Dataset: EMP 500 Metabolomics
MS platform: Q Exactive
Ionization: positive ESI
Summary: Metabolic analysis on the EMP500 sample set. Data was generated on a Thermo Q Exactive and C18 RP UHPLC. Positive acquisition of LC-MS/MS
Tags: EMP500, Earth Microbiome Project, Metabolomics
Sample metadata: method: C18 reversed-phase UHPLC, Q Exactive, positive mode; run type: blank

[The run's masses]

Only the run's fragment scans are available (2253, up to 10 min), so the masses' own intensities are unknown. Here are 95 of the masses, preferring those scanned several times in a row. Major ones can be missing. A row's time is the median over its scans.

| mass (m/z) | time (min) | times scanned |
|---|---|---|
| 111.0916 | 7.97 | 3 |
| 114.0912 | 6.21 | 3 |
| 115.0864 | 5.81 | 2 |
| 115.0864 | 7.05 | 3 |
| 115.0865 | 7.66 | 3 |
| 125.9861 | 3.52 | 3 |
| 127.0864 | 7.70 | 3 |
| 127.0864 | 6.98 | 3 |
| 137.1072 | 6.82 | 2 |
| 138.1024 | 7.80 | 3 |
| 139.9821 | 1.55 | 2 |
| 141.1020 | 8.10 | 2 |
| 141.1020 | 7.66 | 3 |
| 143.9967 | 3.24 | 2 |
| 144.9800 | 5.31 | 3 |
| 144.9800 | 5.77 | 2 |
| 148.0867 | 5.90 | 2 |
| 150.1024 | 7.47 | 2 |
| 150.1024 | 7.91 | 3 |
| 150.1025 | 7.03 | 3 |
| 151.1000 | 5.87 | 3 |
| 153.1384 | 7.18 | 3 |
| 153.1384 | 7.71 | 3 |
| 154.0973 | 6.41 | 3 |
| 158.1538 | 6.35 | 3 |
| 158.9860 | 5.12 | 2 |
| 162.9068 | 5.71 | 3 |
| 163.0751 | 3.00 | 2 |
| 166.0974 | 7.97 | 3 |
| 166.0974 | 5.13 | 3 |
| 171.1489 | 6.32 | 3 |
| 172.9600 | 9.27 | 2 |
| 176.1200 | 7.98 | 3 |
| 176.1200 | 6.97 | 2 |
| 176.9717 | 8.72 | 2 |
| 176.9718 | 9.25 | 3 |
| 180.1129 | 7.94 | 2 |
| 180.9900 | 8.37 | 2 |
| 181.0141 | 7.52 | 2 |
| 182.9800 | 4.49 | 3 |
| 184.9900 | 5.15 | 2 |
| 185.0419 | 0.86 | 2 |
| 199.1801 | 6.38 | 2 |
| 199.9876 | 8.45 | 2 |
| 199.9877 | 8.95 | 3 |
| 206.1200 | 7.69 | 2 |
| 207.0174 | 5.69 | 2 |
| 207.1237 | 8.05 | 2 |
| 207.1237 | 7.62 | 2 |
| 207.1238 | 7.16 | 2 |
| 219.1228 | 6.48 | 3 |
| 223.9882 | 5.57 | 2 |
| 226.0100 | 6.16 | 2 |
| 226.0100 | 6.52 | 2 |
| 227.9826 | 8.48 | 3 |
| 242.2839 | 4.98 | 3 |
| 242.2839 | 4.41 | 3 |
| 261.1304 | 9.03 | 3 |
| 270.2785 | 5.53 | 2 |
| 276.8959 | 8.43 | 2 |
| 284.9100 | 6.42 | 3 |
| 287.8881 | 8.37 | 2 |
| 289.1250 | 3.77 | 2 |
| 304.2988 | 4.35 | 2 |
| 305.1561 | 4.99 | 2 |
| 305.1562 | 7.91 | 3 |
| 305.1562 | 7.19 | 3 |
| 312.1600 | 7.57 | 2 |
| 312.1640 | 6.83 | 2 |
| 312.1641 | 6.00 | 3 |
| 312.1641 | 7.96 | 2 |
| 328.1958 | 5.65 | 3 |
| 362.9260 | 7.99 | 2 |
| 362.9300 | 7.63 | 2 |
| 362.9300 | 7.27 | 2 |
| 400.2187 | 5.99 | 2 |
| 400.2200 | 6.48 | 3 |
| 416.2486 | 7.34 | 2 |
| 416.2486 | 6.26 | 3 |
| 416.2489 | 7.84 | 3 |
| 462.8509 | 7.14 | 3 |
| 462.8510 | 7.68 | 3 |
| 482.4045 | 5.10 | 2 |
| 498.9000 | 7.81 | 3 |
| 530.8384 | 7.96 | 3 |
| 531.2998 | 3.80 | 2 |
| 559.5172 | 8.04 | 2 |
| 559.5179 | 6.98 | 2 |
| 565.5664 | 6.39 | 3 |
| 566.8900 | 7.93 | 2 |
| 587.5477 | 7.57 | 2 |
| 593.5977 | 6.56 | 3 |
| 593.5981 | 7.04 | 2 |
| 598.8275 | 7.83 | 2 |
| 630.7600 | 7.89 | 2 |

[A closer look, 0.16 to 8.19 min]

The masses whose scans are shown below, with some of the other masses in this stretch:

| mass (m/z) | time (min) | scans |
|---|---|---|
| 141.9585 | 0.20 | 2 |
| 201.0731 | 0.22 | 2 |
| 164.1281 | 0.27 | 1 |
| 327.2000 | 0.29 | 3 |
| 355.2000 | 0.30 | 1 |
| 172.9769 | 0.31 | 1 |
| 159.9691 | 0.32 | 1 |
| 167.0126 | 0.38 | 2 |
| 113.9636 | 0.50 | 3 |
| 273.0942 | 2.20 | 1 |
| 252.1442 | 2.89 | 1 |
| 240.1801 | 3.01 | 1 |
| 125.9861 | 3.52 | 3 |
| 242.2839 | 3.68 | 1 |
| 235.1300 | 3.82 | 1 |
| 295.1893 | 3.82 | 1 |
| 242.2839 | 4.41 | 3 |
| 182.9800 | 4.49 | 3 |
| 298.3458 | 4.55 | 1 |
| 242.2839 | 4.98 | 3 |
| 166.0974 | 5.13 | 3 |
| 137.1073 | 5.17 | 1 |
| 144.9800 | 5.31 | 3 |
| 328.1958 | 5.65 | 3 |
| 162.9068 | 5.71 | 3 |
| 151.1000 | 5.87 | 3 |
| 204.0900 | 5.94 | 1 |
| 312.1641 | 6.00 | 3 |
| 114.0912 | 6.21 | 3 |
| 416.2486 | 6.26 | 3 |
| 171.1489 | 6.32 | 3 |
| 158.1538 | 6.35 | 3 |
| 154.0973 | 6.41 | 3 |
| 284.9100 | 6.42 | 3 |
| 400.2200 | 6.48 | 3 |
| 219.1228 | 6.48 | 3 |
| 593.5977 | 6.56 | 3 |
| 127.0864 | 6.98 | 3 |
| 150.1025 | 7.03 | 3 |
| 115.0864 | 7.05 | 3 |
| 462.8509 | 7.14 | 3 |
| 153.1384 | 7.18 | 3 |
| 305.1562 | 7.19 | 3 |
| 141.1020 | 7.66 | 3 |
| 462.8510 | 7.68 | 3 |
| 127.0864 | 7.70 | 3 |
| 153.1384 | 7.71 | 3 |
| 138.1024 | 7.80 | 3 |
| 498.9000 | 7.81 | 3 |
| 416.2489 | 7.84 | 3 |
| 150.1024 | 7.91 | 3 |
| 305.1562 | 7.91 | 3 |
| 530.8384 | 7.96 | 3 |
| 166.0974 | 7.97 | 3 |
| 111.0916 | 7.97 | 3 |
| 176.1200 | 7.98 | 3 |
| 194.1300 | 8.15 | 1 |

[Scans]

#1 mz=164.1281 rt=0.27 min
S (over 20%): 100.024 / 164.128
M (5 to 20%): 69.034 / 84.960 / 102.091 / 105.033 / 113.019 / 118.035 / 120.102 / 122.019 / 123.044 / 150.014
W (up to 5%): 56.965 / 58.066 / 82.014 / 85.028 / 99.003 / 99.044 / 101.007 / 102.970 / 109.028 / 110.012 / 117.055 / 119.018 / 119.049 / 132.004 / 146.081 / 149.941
Tentative composition C7H18NO3+. This ion alone may not settle the call.

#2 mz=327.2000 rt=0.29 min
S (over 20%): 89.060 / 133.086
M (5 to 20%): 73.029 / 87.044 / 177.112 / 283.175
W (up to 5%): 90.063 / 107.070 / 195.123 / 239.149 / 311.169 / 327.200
[M+H]+ of C14H30O8, probably heptaethylene glycol, OCCOCCOCCOCCOCCOCCOCCO. Likely class: Organooxygen compounds.
Candidates for C14H30O8 [M+H]+, with the chance of each: heptaethylene glycol, OCCOCCOCCOCCOCCOCCOCCO: 74%; none of these: 26%
Fragment ions: m/z 327.200 precursor; m/z 283.175 C12H27O7+ (loss of C2H4O); m/z 177.112 C8H17O4+ (*CCOCCOCCOCCO); m/z 89.060 C4H9O2+ (*CCOCCO); m/z 87.044 C4H7O2+; m/z 73.029 C3H5O2+

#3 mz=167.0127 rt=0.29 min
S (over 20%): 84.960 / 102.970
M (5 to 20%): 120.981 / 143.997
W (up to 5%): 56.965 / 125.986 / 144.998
Reads as inorganic or metal-containing ion.

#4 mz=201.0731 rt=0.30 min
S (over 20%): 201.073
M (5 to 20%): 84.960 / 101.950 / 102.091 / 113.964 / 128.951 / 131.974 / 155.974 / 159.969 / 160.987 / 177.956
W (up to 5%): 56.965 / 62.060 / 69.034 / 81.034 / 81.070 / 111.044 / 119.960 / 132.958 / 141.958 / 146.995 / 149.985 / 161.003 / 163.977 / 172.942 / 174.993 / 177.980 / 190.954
Reads as inorganic or metal-containing ion. A better scan would help confirm this.

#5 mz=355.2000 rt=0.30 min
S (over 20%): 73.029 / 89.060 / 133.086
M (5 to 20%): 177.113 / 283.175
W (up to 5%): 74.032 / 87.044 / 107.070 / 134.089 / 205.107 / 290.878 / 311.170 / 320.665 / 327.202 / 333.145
By mass alone: 89.060 C4H9O2+, 73.029 C3H5O2+. Possible markers: 89.060 (polyethylene glycol unit). Tentative formulas, best first: C17H33NaO4P+ 0.17. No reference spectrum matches.

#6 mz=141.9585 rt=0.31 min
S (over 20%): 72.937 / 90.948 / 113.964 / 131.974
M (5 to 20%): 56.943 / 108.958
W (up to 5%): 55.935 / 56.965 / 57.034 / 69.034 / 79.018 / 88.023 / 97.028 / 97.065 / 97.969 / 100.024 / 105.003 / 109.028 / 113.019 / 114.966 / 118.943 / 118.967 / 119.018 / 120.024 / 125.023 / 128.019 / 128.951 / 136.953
Reads as inorganic or metal-containing ion.

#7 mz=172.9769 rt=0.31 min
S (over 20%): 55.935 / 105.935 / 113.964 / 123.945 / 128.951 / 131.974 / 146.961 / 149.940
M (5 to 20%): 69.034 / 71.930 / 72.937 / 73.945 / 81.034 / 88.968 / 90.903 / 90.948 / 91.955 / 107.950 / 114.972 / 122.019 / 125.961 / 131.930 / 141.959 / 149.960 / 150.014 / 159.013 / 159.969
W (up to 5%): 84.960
Reads as inorganic or metal-containing ion.

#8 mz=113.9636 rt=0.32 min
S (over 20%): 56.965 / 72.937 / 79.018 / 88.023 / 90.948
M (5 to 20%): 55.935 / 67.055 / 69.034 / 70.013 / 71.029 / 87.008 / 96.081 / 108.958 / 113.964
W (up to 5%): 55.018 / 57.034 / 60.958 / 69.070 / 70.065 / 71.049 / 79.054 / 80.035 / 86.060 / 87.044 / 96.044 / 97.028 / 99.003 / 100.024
Probably not a sample metabolite as such: iron adduct ion, FeC2H4NO+. A better scan would help confirm this.

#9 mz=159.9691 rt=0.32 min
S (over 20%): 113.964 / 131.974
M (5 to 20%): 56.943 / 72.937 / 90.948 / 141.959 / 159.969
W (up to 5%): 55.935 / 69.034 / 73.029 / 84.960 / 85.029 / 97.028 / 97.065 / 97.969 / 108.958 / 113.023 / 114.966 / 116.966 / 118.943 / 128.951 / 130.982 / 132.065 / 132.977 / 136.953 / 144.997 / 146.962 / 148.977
Reads as inorganic or metal-containing ion.

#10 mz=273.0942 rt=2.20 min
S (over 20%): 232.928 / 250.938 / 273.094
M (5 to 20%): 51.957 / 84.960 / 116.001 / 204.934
Reads as inorganic or metal-containing ion.

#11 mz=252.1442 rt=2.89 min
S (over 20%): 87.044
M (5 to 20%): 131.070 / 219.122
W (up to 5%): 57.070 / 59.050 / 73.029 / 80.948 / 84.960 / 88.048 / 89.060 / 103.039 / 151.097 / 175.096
Tentative composition C10H22NO6+.
Candidates for C10H18O6 [M+NH4]+, with the chance of each: Triethylene glycol diacetate, CC(=O)OCCOCCOCCOC(C)=O: 6%; 2-[2-[2-[2-(2-oxoethoxy)ethoxy]ethoxy]ethoxy]acetaldehyde, O=CCOCCOCCOCCOCC=O: 4%; none of these: 90%
Fragment ions: m/z 131.070 C6H11O3+ (loss of C4H11NO3); m/z 89.060 C4H9O2+ (loss of C6H13NO4); m/z 87.044 C4H7O2+ (loss of C6H15NO4)

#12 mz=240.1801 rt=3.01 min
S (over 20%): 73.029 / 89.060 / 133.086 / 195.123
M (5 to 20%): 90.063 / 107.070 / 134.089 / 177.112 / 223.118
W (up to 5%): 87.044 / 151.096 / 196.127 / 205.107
Tentatively 3,6,9,12-Tetraoxatetradecan-1-ol, CCOCCOCCOCCOCCO (C10H22O5, [M+NH4]+). Likely class: Organooxygen compounds.
Candidates for C10H22O5 [M+NH4]+, with the chance of each: 3,6,9,12-Tetraoxatetradecan-1-ol, CCOCCOCCOCCOCCO: 54%; none of these: 46%
Fragment ions: m/z 195.123 C8H19O5+ (loss of C2H7N); m/z 177.112 C8H17O4+; m/z 107.070 C4H11O3+ (loss of C6H15NO2); m/z 89.060 C4H9O2+; m/z 73.029 C3H5O2+

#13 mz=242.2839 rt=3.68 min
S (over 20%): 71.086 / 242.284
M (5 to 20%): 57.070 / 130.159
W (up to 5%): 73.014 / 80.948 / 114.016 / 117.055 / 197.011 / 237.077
The ion is C16H36N+. Likely class: Organonitrogen compounds.
Fragment ions: m/z 242.284 precursor; m/z 130.159 C8H20N+ (loss of C8H16); m/z 71.086 C5H11+ (loss of C11H25N); m/z 57.070 C4H9+ (loss of C12H27N)

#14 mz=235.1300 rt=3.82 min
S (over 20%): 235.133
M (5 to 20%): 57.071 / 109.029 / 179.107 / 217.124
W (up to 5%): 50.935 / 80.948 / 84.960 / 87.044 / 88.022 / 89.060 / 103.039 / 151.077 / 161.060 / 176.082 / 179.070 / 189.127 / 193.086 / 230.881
By mass alone: 103.039 C4H7O3+, 89.060 C4H9O2+, 87.044 C4H7O2+, 57.071 C4H9+. Possible markers: 89.060 (polyethylene glycol unit). Formula: undetermined. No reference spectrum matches.

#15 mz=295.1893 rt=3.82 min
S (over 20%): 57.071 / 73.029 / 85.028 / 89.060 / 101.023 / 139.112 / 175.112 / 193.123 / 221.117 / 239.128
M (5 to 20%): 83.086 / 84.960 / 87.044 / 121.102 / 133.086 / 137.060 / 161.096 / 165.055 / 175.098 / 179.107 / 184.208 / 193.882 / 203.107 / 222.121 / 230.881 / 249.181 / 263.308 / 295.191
Ion C17H27O4+, likely [M+H]+ of C17H26O4; structure open.
Fragment ions: m/z 295.191 precursor; m/z 239.128 C13H19O4+ (loss of C4H8); m/z 221.117 C13H17O3+ (loss of C4H10O); m/z 193.123 C12H17O2+ (loss of C5H10O2); m/z 179.107 C11H15O2+ (loss of C6H12O2); m/z 175.112 C12H15O+ (loss of C5H12O3); m/z 165.055 C9H9O3+ (loss of C8H18O); m/z 161.096 C11H13O+ (loss of C6H14O3); m/z 139.112 C9H15O+ (loss of C8H12O3); m/z 137.060 C8H9O2+ (loss of C9H18O2); m/z 121.102 C9H13+ (loss of C8H14O4); m/z 101.023 C4H5O3+ (loss of C13H22O); m/z 87.044 C4H7O2+; m/z 85.028 C4H5O2+; m/z 83.086 C6H11+; m/z 73.029 C3H5O2+; m/z 57.071 C4H9+

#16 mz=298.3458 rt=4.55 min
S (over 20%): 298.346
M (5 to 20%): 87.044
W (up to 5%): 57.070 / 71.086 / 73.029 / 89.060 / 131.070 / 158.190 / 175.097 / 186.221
Tentative composition C20H44N+.

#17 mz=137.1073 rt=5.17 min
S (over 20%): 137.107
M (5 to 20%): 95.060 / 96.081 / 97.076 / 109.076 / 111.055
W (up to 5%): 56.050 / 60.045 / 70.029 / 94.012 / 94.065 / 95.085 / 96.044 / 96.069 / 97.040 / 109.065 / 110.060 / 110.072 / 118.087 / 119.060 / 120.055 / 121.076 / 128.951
The ion is C8H13N2+.

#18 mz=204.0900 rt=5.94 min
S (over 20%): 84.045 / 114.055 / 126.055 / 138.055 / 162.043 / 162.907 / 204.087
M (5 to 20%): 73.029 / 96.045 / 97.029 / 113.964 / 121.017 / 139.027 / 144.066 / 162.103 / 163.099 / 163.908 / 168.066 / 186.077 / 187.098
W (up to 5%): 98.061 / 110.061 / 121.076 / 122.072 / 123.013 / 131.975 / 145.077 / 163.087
Precursor loses C3H6 to 162.043. By mass alone: 138.055 C7H8NO2+, 96.045 C5H6NO+, 84.045 C4H6NO+. Possible markers: 84.045 (glutamate or glutamine fragment). Formula: undetermined. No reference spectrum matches.

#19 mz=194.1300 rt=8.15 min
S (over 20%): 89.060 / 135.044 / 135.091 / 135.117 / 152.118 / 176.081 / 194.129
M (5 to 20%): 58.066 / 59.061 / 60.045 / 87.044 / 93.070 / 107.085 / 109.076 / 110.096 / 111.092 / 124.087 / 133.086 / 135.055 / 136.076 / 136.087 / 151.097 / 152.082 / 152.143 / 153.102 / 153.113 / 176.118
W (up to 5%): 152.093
By mass alone: 152.118 C8H14N3+, 152.082 C7H10N3O+, 136.087 C7H10N3+, 136.076 C8H10NO+, 135.117 C10H15+, 135.091 C8H11N2+, 124.087 C6H10N3+, 111.092 C6H11N2+, 110.096 C7H12N+, 109.076 C6H9N2+, 107.085 C8H11+, 93.070 C7H9+, 60.045 C2H6NO+, 59.061 C2H7N2+, 58.066 C3H8N+. Formula: undetermined. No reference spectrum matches.

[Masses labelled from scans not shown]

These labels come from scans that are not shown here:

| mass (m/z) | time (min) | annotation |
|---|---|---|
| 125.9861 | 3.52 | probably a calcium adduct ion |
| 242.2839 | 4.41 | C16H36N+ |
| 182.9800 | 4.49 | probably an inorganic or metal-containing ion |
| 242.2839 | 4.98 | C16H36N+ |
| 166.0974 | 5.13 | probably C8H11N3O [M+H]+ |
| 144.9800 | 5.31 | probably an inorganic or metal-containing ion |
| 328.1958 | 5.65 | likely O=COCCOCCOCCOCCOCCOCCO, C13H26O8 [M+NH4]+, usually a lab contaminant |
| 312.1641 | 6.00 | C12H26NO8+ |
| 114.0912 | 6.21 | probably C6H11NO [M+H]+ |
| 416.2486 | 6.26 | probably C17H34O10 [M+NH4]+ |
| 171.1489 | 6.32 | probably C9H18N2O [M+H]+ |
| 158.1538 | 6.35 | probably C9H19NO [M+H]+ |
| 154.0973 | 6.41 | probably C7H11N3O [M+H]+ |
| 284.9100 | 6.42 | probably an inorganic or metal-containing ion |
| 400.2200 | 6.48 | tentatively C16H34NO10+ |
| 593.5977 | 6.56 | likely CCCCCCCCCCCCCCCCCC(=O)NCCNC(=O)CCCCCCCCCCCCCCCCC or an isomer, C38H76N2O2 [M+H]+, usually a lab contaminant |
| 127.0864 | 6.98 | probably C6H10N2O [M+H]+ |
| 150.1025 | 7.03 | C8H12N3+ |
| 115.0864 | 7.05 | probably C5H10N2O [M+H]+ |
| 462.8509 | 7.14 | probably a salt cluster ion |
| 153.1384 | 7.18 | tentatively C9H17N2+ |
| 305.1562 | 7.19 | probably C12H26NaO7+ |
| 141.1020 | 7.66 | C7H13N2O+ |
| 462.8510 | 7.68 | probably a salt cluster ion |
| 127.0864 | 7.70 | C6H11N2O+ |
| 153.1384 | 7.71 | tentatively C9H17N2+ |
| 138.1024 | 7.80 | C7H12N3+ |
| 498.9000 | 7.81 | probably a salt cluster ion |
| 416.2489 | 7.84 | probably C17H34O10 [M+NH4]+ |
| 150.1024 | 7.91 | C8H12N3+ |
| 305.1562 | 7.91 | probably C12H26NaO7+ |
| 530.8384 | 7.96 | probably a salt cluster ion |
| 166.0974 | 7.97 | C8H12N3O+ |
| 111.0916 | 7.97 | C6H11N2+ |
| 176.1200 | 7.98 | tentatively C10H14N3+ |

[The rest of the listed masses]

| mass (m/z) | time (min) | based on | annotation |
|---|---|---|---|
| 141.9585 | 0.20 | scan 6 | probably an inorganic or metal-containing ion |
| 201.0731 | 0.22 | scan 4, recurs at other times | probably an inorganic or metal-containing ion (perhaps background, or a peak's tail) |
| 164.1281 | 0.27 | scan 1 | tentatively C7H18NO3+ |
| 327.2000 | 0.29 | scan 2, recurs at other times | likely heptaethylene glycol, C14H30O8 [M+H]+, usually a lab contaminant (perhaps background, or a peak's tail) |
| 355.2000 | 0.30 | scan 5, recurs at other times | unlabelled (perhaps background, or a peak's tail) |
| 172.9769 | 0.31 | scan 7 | probably an inorganic or metal-containing ion |
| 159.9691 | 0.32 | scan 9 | probably an inorganic or metal-containing ion |
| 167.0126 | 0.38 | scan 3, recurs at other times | probably an inorganic or metal-containing ion (perhaps background, or a peak's tail) |
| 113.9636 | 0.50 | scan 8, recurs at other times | probably an iron adduct ion (perhaps background, or a peak's tail) |
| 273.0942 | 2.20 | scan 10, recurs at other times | probably an inorganic or metal-containing ion (perhaps background, or a peak's tail) |
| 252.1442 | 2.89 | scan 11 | tentatively C10H22NO6+ |
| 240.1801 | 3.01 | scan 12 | tentatively 3,6,9,12-Tetraoxatetradecan-1-ol, C10H22O5 [M+NH4]+, usually a lab contaminant |
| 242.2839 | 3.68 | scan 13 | C16H36N+ |
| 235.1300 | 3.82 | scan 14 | unlabelled |
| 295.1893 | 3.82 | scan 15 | probably C17H26O4 [M+H]+ |
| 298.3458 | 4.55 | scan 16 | tentatively C20H44N+ |
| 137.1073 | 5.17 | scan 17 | probably C8H13N2+ |
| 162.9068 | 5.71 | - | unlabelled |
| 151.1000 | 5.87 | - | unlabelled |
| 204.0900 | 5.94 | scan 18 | unlabelled |
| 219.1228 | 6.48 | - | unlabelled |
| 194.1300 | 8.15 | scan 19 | unlabelled |